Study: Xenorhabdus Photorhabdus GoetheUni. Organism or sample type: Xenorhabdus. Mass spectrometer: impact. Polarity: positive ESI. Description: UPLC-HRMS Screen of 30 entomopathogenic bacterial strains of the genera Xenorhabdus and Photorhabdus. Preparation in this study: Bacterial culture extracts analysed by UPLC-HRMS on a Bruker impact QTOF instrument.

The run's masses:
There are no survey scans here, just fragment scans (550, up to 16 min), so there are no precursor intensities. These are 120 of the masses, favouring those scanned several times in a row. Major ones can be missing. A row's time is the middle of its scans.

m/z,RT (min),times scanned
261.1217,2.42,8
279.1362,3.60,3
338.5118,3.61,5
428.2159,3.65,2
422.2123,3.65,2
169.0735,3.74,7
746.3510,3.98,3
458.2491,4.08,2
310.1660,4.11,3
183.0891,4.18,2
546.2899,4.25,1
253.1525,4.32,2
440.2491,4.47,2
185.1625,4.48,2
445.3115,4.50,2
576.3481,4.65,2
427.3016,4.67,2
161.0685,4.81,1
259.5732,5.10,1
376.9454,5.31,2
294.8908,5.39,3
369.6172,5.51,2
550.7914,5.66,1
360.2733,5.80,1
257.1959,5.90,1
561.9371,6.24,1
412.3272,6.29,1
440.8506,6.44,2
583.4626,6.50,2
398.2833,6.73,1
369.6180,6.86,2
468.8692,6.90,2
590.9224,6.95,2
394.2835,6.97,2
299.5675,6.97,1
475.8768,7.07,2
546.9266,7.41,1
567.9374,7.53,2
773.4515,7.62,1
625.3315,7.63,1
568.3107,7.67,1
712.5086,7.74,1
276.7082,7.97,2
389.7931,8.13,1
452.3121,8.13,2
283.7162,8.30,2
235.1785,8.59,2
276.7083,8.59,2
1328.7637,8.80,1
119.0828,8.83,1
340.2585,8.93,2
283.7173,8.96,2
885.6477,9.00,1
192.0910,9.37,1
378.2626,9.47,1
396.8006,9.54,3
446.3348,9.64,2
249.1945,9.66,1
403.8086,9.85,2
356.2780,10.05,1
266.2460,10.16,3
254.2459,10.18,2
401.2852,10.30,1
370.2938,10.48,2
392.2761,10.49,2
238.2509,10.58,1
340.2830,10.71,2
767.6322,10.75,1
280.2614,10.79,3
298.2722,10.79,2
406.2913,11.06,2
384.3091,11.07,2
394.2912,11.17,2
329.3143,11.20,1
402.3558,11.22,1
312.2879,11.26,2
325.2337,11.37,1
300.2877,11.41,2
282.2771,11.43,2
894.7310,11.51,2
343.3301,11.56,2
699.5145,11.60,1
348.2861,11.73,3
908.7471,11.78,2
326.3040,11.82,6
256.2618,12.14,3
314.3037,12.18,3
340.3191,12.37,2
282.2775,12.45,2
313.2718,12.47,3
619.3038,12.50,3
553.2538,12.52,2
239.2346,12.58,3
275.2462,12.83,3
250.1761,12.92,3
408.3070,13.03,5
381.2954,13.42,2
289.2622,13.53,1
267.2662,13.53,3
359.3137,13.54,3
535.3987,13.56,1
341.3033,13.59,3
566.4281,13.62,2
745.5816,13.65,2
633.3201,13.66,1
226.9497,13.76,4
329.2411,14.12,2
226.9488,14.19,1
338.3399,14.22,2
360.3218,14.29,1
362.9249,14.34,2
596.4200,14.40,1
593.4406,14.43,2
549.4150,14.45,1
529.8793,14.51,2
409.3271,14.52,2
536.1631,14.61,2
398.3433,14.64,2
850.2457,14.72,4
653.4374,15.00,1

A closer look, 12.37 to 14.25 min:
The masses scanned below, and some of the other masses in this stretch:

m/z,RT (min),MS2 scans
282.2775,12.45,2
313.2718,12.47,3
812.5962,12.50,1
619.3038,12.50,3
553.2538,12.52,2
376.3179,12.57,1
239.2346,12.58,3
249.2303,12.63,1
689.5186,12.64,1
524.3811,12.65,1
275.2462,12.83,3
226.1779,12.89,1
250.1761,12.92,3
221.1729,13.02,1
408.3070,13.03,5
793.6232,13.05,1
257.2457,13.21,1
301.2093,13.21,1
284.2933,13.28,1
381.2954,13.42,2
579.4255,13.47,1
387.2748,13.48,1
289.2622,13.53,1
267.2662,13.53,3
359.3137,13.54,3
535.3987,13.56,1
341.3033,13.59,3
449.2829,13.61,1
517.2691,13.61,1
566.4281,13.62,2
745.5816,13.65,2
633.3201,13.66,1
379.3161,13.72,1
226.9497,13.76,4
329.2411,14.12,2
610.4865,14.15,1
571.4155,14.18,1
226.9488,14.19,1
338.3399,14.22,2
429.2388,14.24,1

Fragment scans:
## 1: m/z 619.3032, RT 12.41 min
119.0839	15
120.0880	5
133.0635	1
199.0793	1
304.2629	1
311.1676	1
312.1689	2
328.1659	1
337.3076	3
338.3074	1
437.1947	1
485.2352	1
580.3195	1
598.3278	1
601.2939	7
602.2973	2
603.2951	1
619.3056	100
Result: Losses from the precursor: H2O to 601.2939. Ranked ion formulas (unconfirmed): C28H47N2O13+ 0.23.

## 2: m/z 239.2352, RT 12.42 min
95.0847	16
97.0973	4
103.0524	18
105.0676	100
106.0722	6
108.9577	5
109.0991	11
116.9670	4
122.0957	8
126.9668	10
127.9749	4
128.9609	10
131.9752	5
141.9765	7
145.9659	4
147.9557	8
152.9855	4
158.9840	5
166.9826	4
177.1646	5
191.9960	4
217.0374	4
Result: Best ion formula, uncertain: C16H31O+. Some main peaks are unassigned, so the spectrum may be mixed.

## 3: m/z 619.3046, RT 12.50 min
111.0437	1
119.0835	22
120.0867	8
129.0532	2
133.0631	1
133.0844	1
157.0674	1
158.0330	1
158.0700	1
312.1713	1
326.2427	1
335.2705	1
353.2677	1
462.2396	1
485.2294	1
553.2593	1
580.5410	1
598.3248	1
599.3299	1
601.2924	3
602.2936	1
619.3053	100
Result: Losses from the precursor: H2O to 601.2924.

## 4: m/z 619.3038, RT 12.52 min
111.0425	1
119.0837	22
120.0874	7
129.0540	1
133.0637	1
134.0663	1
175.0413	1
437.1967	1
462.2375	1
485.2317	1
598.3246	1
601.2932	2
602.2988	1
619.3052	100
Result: Ranked ion formulas (unconfirmed): C28H47N2O13+ 0.14.

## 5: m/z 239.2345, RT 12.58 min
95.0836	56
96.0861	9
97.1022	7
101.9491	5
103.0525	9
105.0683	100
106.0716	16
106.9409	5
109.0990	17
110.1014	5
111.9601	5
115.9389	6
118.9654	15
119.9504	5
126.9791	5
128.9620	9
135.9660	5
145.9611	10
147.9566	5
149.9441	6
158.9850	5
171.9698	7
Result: Best ion formula, uncertain: C16H31O+. This scan alone may not settle the call. Some main peaks are unassigned, so the spectrum may be mixed.

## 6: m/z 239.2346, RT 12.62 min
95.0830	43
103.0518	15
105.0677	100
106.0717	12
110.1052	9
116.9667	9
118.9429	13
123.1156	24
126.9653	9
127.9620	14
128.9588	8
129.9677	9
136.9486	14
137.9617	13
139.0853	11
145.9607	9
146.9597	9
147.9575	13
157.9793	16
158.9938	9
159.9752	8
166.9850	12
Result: Best ion formula, uncertain: C16H31O+. Some main peaks are unassigned, so the spectrum may be mixed.

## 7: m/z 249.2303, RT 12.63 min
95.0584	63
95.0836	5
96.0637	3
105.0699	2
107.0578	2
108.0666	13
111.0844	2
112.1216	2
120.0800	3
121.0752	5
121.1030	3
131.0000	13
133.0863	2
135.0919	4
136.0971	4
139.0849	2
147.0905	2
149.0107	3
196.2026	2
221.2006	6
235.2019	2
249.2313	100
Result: Ranked ion formulas (unconfirmed): C16H29N2+ 0.73. Top candidate: [M+H]+ of C16H28N2. Under C16H29N2+: fragment formulas: 221.2006 C14H25N2+, 135.0919 C8H11N2+, 121.0752 C7H9N2+, 120.0800 C8H10N+, 95.0836 C7H11+, 95.0584 C5H7N2+.

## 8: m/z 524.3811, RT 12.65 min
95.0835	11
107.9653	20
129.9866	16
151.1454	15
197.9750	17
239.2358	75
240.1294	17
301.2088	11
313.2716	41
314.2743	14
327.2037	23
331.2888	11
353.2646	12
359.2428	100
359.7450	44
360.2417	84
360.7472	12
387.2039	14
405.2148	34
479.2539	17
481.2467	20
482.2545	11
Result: No confident match or formula.

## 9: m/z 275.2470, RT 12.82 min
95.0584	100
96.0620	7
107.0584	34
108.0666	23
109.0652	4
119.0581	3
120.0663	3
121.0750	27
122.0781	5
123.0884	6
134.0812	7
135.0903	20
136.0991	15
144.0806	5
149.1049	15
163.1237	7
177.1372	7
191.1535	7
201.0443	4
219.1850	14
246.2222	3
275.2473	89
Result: Best ion formula, uncertain: C18H31N2+. This scan alone may not settle the call.
Peak assignments:
  275.2473 C18H31N2+ (precursor)
  219.1850 C14H23N2+ loss of C4H8
  191.1535 C12H19N2+ loss of C6H12
  177.1372 C11H17N2+ loss of C7H14
  149.1049 C9H13N2+
  144.0806 C10H10N+
  135.0903 C8H11N2+
  121.0750 C7H9N2+
  107.0584 C6H7N2+
  95.0584 C5H7N2+

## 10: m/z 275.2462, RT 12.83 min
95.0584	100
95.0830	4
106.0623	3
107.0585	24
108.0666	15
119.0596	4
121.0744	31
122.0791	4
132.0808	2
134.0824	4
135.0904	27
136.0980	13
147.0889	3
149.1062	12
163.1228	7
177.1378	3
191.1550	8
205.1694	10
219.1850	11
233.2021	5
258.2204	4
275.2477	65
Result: Best ion formula, uncertain: C18H31N2+. This scan alone may not settle the call.
Peak assignments:
  275.2477 C18H31N2+ (precursor)
  219.1850 C14H23N2+ loss of C4H8
  205.1694 C13H21N2+ loss of C5H10
  163.1228 C10H15N2+
  149.1062 C9H13N2+
  135.0904 C8H11N2+
  121.0744 C7H9N2+
  107.0585 C6H7N2+
  95.0584 C5H7N2+

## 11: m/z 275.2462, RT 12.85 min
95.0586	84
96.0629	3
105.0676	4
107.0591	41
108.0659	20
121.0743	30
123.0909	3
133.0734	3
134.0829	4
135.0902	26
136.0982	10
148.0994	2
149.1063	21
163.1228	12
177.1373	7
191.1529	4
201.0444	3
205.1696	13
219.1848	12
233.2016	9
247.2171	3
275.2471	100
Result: Best ion formula, uncertain: C18H31N2+. This scan alone may not settle the call.
Peak assignments:
  275.2471 C18H31N2+ (precursor)
  233.2016 C15H25N2+ loss of C3H6
  219.1848 C14H23N2+ loss of C4H8
  205.1696 C13H21N2+ loss of C5H10
  191.1529 C12H19N2+ loss of C6H12
  177.1373 C11H17N2+ loss of C7H14
  163.1228 C10H15N2+
  149.1063 C9H13N2+
  135.0902 C8H11N2+
  121.0743 C7H9N2+
  107.0591 C6H7N2+
  105.0676 C8H9+
  95.0586 C5H7N2+

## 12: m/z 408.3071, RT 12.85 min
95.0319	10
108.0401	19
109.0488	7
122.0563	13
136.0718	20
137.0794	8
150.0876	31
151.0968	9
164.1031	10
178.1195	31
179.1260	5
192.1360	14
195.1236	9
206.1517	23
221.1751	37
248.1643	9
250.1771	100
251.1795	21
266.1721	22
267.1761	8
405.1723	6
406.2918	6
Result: Ranked ion formulas (unconfirmed): C24H42NO4+ 0.54. Under C24H42NO4+: assigned product ions: 266.1721 C15H24NO3+, 250.1771 C15H24NO2+, 248.1643 C15H22NO2+, 206.1517 C13H20NO+, 192.1360 C12H18NO+, 179.1260 C8H19O4+, 178.1195 C11H16NO+, 151.0968 C6H15O4+, 137.0794 C5H13O4+, 109.0488 C3H9O4+, 95.0319 C2H7O4+.

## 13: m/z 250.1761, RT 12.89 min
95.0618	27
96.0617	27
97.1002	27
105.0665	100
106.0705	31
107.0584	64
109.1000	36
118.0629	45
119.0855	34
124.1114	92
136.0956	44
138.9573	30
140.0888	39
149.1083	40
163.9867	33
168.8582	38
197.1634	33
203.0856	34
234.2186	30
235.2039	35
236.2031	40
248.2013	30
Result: Small ions: 124.1114 C8H14N+, 97.1002 C7H13+.

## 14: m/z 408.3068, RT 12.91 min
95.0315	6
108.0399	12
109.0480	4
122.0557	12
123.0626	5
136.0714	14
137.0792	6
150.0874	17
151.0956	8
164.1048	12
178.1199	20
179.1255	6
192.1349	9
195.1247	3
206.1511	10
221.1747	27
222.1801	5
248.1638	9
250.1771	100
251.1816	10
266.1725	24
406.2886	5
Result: Ranked ion formulas (unconfirmed): C24H42NO4+ 0.66. Top candidate: [M+H]+ of C24H41NO4. Under C24H42NO4+: fragments: 266.1725 C15H24NO3+, 250.1771 C15H24NO2+, 248.1638 C15H22NO2+, 206.1511 C13H20NO+, 192.1349 C12H18NO+, 178.1199 C11H16NO+, 164.1048 C10H14NO+, 151.0956 C6H15O4+, 137.0792 C5H13O4+, 123.0626 C4H11O4+, 109.0480 C3H9O4+, 95.0315 C2H7O4+.

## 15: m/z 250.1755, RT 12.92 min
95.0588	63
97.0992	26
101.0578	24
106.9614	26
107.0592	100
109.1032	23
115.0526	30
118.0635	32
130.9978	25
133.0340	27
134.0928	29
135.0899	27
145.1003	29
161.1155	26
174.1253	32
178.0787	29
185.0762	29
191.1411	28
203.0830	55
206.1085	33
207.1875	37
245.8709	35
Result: Small ions: 97.0992 C7H13+.

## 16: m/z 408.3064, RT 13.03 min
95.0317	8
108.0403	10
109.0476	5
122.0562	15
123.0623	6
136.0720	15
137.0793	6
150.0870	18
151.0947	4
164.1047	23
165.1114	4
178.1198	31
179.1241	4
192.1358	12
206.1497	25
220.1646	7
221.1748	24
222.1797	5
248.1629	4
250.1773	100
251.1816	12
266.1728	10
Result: Ranked ion formulas (unconfirmed): C24H42NO4+ 0.45.

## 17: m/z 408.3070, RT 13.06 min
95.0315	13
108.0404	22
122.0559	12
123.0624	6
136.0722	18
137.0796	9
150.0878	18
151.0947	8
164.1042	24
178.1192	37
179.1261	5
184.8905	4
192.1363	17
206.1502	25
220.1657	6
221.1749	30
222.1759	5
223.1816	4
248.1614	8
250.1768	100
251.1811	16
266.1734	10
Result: Ranked ion formulas (unconfirmed): C24H42NO4+ 0.79. Under C24H42NO4+: peaks explained: 266.1734 C15H24NO3+, 250.1768 C15H24NO2+, 248.1614 C15H22NO2+, 220.1657 C14H22NO+, 206.1502 C13H20NO+, 192.1363 C12H18NO+, 179.1261 C8H19O4+, 178.1192 C11H16NO+, 164.1042 C10H14NO+, 151.0947 C6H15O4+, 137.0796 C5H13O4+, 123.0624 C4H11O4+, 95.0315 C2H7O4+.

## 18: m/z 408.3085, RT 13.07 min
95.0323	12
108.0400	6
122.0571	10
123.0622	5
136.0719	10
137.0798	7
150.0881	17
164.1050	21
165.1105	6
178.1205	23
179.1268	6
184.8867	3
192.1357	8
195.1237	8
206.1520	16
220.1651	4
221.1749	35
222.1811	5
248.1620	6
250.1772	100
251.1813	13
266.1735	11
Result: Ranked ion formulas (unconfirmed): C24H42NO4+ 0.78. Under C24H42NO4+: fragment formulas: 266.1735 C15H24NO3+, 250.1772 C15H24NO2+, 248.1620 C15H22NO2+, 206.1520 C13H20NO+, 192.1357 C12H18NO+, 179.1268 C8H19O4+, 178.1205 C11H16NO+, 164.1050 C10H14NO+, 150.0881 C9H12NO+, 137.0798 C5H13O4+, 95.0323 C2H7O4+.

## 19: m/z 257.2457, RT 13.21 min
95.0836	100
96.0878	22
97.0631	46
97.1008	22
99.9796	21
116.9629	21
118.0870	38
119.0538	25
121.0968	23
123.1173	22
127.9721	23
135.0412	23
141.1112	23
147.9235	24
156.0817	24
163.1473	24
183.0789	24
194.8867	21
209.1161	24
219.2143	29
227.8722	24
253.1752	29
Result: Best ion formula, uncertain: C16H33O2+. Some main peaks are unassigned, so the spectrum may be mixed.

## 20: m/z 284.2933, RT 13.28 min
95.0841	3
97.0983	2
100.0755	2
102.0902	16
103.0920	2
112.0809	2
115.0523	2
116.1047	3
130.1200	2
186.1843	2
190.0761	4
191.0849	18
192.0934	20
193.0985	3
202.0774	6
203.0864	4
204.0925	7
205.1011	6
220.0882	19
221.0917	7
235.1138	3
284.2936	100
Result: C18H38NO+; most likely C18H37NO as [M+H]+. No structure assigned.

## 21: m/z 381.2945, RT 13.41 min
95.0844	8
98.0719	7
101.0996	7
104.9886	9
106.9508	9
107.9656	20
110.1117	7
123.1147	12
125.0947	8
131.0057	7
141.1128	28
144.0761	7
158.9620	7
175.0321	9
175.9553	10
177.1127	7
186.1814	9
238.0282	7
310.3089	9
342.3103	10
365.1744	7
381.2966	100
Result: Composition C21H42NaO4+; not identified further. This ion alone may not settle the call.

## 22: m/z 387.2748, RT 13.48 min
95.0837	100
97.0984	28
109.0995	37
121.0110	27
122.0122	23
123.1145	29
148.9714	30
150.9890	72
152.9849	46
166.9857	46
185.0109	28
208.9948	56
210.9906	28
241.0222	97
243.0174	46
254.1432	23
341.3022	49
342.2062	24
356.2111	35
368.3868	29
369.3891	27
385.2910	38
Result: Small ions: 97.0984 C7H13+.

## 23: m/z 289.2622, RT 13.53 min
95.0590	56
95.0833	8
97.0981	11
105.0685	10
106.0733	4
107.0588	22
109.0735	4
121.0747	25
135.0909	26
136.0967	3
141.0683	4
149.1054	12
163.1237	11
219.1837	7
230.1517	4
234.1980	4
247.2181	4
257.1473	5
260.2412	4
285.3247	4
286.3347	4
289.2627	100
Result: Ranked ion formulas (unconfirmed): C19H33N2+ 0.50. Top candidate: [M+H]+ of C19H32N2. Under C19H33N2+: fragment formulas: 219.1837 C14H23N2+, 149.1054 C9H13N2+, 141.0683 C11H9+, 135.0909 C8H11N2+, 121.0747 C7H9N2+, 109.0735 C6H9N2+, 107.0588 C6H7N2+, 105.0685 C8H9+, 95.0833 C7H11+, 95.0590 C5H7N2+.

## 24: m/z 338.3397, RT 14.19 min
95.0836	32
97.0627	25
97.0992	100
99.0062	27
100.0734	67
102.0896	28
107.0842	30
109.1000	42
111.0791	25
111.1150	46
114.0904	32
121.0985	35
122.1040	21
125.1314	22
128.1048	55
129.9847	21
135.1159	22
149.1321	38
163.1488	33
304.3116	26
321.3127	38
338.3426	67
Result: Tentatively the lipid FA 22:1 amide (C22H43NO, [M+H]+).
Peak assignments:
  338.3426 C22H44NO+ (precursor)
  321.3127 C22H41O+ loss of NH3
  149.1321 C11H17+
  135.1159 C10H15+
  128.1048 C7H14NO+
  125.1314 C9H17+
  121.0985 C9H13+
  114.0904 C6H12NO+
  111.1150 C8H15+
  111.0791 C7H11O+
  109.1000 C8H13+
  107.0842 C8H11+
  102.0896 C5H12NO+
  100.0734 C5H10NO+
  97.0992 C7H13+
  97.0627 C6H9O+
  95.0836 C7H11+

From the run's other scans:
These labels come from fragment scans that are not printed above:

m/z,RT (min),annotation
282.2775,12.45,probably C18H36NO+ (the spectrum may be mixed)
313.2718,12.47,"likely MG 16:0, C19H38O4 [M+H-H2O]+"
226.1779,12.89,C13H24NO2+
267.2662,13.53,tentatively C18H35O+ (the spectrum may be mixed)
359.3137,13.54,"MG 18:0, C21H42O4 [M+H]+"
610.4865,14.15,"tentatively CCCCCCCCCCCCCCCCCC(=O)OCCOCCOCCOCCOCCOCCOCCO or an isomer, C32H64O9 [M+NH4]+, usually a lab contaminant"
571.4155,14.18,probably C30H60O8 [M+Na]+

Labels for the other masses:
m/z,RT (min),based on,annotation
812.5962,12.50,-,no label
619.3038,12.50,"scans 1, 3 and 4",no label
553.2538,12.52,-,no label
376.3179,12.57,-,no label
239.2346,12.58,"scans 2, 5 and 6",tentatively C16H31O+ (the spectrum may be mixed)
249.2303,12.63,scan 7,no label
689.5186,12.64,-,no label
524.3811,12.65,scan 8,no label
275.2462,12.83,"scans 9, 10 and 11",tentatively C18H31N2+
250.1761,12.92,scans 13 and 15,no label
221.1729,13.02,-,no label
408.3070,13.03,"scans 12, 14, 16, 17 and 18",no label
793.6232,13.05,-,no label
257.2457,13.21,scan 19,tentatively C16H33O2+ (the spectrum may be mixed)
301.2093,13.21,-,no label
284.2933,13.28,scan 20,probably C18H37NO [M+H]+
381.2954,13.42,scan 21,probably C21H42NaO4+
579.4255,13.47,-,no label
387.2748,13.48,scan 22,no label
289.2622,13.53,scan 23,no label
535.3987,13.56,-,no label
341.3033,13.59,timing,probably [M+H-H2O]+ of the molecule that gives 359.3137 (MG 18:0)
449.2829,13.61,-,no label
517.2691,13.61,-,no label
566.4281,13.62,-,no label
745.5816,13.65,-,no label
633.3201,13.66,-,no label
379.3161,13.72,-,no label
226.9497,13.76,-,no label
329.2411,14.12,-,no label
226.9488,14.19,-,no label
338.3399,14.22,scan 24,"tentatively FA 22:1 amide, C22H43NO [M+H]+, usually a lab contaminant"
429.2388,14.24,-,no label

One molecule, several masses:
- At 13.54 min, 2 masses probably come from one molecule, MG 18:0 (C21H42O4): 359.3137 [M+H]+ and 341.3033 [M+H-H2O]+.